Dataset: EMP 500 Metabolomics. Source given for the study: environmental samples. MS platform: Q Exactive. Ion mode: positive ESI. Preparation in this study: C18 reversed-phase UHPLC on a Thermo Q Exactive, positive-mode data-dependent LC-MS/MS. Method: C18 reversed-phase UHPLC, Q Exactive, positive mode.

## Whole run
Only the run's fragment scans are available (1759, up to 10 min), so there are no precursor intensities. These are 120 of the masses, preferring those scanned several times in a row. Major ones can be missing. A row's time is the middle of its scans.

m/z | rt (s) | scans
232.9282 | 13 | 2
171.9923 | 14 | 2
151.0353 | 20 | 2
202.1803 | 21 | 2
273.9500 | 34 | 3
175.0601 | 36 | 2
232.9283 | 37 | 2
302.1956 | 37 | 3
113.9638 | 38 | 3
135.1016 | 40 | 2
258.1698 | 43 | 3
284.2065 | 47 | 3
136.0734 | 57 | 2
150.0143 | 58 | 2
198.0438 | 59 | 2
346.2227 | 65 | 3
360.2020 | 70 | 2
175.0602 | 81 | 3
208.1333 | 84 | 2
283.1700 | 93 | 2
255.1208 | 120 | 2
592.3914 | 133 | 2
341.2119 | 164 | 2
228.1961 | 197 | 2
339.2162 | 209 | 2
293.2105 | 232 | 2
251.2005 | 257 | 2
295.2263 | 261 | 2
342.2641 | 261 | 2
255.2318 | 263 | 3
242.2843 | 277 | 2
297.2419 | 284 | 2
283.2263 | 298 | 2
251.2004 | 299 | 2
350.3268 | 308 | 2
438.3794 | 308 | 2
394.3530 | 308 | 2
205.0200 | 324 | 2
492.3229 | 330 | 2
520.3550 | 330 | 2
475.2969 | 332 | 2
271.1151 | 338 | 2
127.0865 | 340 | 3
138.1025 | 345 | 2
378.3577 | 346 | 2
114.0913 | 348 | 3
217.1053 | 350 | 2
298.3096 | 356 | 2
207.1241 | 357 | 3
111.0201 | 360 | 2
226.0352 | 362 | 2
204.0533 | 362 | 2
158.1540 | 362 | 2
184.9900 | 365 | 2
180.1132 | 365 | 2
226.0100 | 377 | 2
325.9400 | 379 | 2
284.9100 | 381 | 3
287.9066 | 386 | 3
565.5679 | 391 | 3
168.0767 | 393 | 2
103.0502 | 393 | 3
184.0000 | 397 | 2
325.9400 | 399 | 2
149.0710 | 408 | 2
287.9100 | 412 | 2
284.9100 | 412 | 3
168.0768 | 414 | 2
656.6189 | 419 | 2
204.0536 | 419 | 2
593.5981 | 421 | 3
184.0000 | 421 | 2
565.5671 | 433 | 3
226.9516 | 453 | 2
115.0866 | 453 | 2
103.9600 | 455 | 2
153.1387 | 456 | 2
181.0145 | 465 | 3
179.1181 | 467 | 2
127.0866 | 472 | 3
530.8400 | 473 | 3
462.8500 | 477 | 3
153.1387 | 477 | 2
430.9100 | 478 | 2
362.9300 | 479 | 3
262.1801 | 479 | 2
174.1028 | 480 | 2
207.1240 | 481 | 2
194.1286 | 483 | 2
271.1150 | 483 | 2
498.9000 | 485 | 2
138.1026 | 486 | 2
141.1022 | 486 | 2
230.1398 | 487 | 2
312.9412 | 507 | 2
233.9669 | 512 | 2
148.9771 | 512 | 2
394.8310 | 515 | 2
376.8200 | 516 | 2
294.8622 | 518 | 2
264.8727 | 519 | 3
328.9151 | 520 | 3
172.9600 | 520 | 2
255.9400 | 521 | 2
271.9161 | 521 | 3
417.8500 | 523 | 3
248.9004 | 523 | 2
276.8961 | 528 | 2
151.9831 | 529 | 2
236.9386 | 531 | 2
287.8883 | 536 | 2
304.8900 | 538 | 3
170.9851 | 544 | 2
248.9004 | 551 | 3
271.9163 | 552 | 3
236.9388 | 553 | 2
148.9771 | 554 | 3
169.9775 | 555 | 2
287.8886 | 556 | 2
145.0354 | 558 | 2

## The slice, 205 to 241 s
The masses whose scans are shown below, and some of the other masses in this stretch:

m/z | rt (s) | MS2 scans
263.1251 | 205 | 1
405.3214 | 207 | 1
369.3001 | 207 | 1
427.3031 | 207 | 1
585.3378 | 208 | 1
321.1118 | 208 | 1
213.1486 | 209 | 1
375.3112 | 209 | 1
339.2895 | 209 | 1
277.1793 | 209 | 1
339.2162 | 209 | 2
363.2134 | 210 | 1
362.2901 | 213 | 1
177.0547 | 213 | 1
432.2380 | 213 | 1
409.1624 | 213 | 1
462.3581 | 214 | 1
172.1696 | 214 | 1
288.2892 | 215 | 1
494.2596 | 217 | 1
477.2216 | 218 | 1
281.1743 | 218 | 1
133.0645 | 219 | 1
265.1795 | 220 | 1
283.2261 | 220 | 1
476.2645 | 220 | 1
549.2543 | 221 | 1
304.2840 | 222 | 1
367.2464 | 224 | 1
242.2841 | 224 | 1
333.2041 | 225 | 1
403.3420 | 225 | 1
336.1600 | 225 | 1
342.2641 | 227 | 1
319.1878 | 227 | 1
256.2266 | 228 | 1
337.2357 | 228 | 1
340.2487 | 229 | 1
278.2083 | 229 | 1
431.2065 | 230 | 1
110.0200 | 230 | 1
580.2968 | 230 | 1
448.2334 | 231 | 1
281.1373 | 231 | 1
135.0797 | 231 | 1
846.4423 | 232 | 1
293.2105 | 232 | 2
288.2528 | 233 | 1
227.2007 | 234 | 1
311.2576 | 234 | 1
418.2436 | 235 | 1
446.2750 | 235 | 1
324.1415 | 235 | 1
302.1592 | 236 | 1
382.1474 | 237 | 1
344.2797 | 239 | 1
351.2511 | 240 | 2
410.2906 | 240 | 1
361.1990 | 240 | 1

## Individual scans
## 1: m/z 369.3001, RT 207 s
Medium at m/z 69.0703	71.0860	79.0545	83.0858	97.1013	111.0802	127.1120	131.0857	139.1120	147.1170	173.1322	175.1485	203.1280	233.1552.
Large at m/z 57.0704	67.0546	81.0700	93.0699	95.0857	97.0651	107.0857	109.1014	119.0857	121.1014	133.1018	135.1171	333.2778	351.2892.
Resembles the [M+H]+ spectrum of FA 18:1;O2 (m/z 315.2530); the precursor differs by +C4H6. So [M+H]+ of C22H40O4. The scaffold is a hypothesis.

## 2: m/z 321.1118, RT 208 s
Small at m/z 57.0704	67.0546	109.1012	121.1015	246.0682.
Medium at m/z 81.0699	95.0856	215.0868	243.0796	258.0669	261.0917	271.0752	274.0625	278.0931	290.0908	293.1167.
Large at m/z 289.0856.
C20H17O4+; most likely C20H16O4 as [M+H]+. No structure assigned.

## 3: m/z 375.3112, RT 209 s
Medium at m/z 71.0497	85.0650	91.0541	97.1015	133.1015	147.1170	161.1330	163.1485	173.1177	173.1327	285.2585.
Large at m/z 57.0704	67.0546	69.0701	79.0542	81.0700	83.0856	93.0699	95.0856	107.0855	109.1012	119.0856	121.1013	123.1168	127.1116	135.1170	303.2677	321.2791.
C21H43O5+; most likely C21H42O5 as [M+H]+. No structure assigned.

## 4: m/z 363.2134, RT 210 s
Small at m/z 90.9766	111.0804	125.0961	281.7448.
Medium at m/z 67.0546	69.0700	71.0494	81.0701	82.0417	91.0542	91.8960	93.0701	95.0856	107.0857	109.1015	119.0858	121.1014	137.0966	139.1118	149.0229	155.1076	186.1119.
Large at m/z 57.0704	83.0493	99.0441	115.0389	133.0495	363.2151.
Ion formula C19H32NaO5+; adduct and structure open. This ion alone may not settle the call.

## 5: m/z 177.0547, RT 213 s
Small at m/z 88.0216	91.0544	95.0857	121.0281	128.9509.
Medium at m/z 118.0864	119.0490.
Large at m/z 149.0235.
Ion formula C10H9O3+; adduct and structure open. Possibly formed in the source.

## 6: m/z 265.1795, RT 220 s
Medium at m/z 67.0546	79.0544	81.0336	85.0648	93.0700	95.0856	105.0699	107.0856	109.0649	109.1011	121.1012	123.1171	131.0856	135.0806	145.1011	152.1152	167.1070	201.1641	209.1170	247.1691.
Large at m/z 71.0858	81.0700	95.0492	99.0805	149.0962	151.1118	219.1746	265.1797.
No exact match. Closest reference: FA 18:3;O ([M+H]+ 295.2268), shifted by -30.0470 (-C2H6). Ion C16H25O3+, neutral C16H24O3. The link is tentative.

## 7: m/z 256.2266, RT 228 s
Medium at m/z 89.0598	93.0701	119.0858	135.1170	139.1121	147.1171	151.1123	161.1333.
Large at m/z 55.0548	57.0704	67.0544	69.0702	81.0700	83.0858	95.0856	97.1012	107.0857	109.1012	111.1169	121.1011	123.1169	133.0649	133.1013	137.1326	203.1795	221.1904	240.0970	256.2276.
Ion formula C15H30NO2+; adduct and structure open.

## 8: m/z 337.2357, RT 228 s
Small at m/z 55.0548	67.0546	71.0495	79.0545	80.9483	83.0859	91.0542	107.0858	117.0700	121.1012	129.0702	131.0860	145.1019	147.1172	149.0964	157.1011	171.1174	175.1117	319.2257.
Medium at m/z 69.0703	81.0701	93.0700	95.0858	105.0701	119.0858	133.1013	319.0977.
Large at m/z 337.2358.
Ion formula C20H33O4+; adduct and structure open.

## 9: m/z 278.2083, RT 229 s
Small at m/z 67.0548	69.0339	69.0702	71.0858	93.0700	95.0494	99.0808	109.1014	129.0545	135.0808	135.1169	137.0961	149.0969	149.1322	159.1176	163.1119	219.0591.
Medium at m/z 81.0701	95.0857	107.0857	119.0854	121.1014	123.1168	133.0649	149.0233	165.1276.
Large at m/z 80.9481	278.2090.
Ion formula probably C15H29NNaO2+. This ion alone may not settle the call.

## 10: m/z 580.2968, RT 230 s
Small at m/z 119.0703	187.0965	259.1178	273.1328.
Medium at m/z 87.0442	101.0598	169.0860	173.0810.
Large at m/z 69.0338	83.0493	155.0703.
C26H46NO13+; most likely C26H42O13 as [M+NH4]+. No structure assigned.

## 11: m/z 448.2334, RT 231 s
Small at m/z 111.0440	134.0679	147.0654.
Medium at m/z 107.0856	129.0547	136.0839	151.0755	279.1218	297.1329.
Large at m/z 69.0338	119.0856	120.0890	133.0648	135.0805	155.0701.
C24H34NO7+; most likely C24H30O7 as [M+NH4]+. No structure assigned.

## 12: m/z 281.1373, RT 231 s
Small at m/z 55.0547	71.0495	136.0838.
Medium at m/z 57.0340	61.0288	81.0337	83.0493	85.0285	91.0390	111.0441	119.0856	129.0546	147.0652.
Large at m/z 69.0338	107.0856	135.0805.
Ion formula C15H21O5+; adduct and structure open.
Chance of each structure for C15H22O6 [M+H-H2O]+: Cc1ccc(C2OC(CO)C(O)C(C(O)CO)O2)cc1C: 27% | Cc1ccc(C2OCC(O)C(C(O)C(O)CO)O2)cc1C: 9% | Cc1ccc(C2OCC(O)C(C(O)C(O)CO)O2)c(C)c1: 7% | other: 57%

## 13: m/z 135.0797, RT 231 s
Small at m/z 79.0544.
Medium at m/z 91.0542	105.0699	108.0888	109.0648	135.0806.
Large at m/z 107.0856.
C9H11O+; most likely C9H10O as [M+H]+. No structure assigned. Likely class: Benzene and substituted derivatives.
Chance of each structure for C9H10O [M+H]+: 3,4-Dimethylbenzaldehyde, Cc1ccc(C=O)cc1C: 15% | 2,4-Dimethylbenzaldehyde, Cc1ccc(C=O)c(C)c1: 7% | 3,5-Dimethylbenzaldehyde, Cc1cc(C)cc(C=O)c1: 4% | other: 74%

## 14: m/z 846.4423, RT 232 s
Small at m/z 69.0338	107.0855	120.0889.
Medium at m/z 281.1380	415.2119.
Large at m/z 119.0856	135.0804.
Ion formula probably C48H64NO12+. This ion alone may not settle the call.

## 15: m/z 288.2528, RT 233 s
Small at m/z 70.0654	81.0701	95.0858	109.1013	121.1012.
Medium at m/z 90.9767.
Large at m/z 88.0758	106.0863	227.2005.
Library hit: Lauryl diethanolamide; C16H33NO3; [M+H]+; C(CCCCCCCCCC)C(=O)N(CCO)CCO. Branching and double-bond position are not determined by this spectrum. Class: Fatty Acyls.

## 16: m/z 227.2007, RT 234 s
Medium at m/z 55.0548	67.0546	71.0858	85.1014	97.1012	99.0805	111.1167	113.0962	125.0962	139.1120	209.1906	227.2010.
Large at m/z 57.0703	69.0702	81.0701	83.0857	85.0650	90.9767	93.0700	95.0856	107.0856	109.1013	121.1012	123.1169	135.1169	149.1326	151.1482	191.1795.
Ion formula C14H27O2+; adduct and structure open.

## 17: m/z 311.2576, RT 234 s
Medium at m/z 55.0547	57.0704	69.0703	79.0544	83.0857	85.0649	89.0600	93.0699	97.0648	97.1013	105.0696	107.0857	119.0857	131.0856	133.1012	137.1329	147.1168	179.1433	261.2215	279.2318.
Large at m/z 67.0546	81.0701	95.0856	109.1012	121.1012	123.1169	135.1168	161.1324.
Ion formula C19H35O3+; adduct and structure open.

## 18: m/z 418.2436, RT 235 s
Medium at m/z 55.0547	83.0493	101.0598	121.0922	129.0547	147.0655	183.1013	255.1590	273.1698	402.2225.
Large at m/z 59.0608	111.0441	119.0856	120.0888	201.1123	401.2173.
Ion formula C20H36NO8+; adduct and structure open.

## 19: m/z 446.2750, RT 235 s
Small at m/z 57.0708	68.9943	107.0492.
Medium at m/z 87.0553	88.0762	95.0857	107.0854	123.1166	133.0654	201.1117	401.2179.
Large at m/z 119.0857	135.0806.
Ion formula probably C22H40NO8+. This ion alone may not settle the call.

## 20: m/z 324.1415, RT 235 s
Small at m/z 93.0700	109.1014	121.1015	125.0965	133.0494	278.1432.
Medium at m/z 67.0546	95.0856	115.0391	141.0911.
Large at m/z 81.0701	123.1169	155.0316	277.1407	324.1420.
C14H23NNaO6+; most likely C14H23NO6 as [M+Na]+. No structure assigned. Likely class: Fatty Acyls.

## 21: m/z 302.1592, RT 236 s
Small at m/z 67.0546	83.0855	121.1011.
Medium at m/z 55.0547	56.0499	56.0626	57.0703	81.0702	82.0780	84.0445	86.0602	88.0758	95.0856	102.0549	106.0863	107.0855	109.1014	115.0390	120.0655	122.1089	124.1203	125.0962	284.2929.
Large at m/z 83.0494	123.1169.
Elutes with scan 20, and the two masses fit one molecule, C14H23NO6, as [M+Na]+ there and [M+H]+ here. The ion is then C14H24NO6+.

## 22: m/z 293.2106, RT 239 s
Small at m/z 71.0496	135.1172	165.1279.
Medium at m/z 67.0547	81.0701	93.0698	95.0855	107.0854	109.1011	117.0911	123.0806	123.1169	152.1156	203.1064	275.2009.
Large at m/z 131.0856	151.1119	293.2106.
Ion formula C18H29O3+; adduct and structure open.

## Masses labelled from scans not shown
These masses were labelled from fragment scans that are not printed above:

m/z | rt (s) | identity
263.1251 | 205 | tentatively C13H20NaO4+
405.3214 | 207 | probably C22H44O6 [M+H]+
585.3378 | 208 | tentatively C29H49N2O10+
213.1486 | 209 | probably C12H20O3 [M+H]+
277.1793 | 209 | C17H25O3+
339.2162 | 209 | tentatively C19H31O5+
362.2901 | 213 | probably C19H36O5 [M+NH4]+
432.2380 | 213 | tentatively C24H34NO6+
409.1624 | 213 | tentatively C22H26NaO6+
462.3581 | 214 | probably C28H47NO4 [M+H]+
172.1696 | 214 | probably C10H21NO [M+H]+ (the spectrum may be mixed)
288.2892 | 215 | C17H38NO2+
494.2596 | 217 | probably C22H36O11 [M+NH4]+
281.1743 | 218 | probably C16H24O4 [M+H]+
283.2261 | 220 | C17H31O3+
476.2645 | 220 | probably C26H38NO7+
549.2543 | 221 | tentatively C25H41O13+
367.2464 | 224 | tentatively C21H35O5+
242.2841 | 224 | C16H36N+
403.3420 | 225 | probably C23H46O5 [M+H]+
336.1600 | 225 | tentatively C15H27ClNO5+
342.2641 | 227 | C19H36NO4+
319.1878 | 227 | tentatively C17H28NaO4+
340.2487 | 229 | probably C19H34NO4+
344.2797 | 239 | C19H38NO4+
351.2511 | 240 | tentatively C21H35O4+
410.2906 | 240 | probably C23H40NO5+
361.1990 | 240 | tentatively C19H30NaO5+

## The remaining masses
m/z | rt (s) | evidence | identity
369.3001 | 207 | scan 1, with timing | probably [M+H-2H2O]+ of the molecule that gives 405.3214 (C22H44O6)
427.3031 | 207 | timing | probably [M+Na]+ of the molecule that gives 405.3214 (C22H44O6)
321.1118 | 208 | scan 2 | probably C20H16O4 [M+H]+
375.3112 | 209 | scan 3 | probably C21H42O5 [M+H]+
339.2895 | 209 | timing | probably [M+H-2H2O]+ of the molecule that gives 375.3112 (C21H42O5)
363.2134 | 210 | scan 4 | probably C19H32NaO5+
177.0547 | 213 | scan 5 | probably C10H9O3+
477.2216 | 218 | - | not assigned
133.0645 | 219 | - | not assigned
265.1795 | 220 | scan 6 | probably C16H24O3 [M+H]+
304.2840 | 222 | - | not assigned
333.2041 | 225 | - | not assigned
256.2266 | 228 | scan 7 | C15H30NO2+
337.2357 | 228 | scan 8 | C20H33O4+
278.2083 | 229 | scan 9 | tentatively C15H29NNaO2+
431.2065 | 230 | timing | probably [M+H]+ of the molecule that gives 448.2334 (C24H30O7)
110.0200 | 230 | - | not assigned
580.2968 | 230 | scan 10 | probably C26H42O13 [M+NH4]+
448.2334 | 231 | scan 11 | probably C24H30O7 [M+NH4]+
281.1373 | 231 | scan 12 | C15H21O5+
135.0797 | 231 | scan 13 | probably C9H10O [M+H]+
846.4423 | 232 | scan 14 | tentatively C48H64NO12+
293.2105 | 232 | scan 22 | C18H29O3+
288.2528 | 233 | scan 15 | putatively Lauryl diethanolamide or an isomer, C16H33NO3 [M+H]+, usually a lab contaminant
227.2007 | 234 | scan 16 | C14H27O2+
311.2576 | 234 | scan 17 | C19H35O3+
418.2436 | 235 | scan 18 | C20H36NO8+
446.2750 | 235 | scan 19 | tentatively C22H40NO8+
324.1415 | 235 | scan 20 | probably C14H23NO6 [M+Na]+
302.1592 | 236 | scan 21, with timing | probably [M+H]+ of the molecule that gives 324.1415 (C14H23NO6)
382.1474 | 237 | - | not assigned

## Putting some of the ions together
- At 207 s, 3 masses probably come from one molecule, C22H44O6: 405.3214 [M+H]+, 427.3031 [M+Na]+ and 369.3001 [M+H-2H2O]+.
- At 209 s, 2 masses probably come from one molecule, C21H42O5: 375.3112 [M+H]+ and 339.2895 [M+H-2H2O]+.
- At 231 s, 2 masses probably come from one molecule, C24H30O7: 448.2334 [M+NH4]+ and 431.2065 [M+H]+.
- At 235 s, 2 masses probably come from one molecule, C14H23NO6: 324.1415 [M+Na]+ and 302.1592 [M+H]+.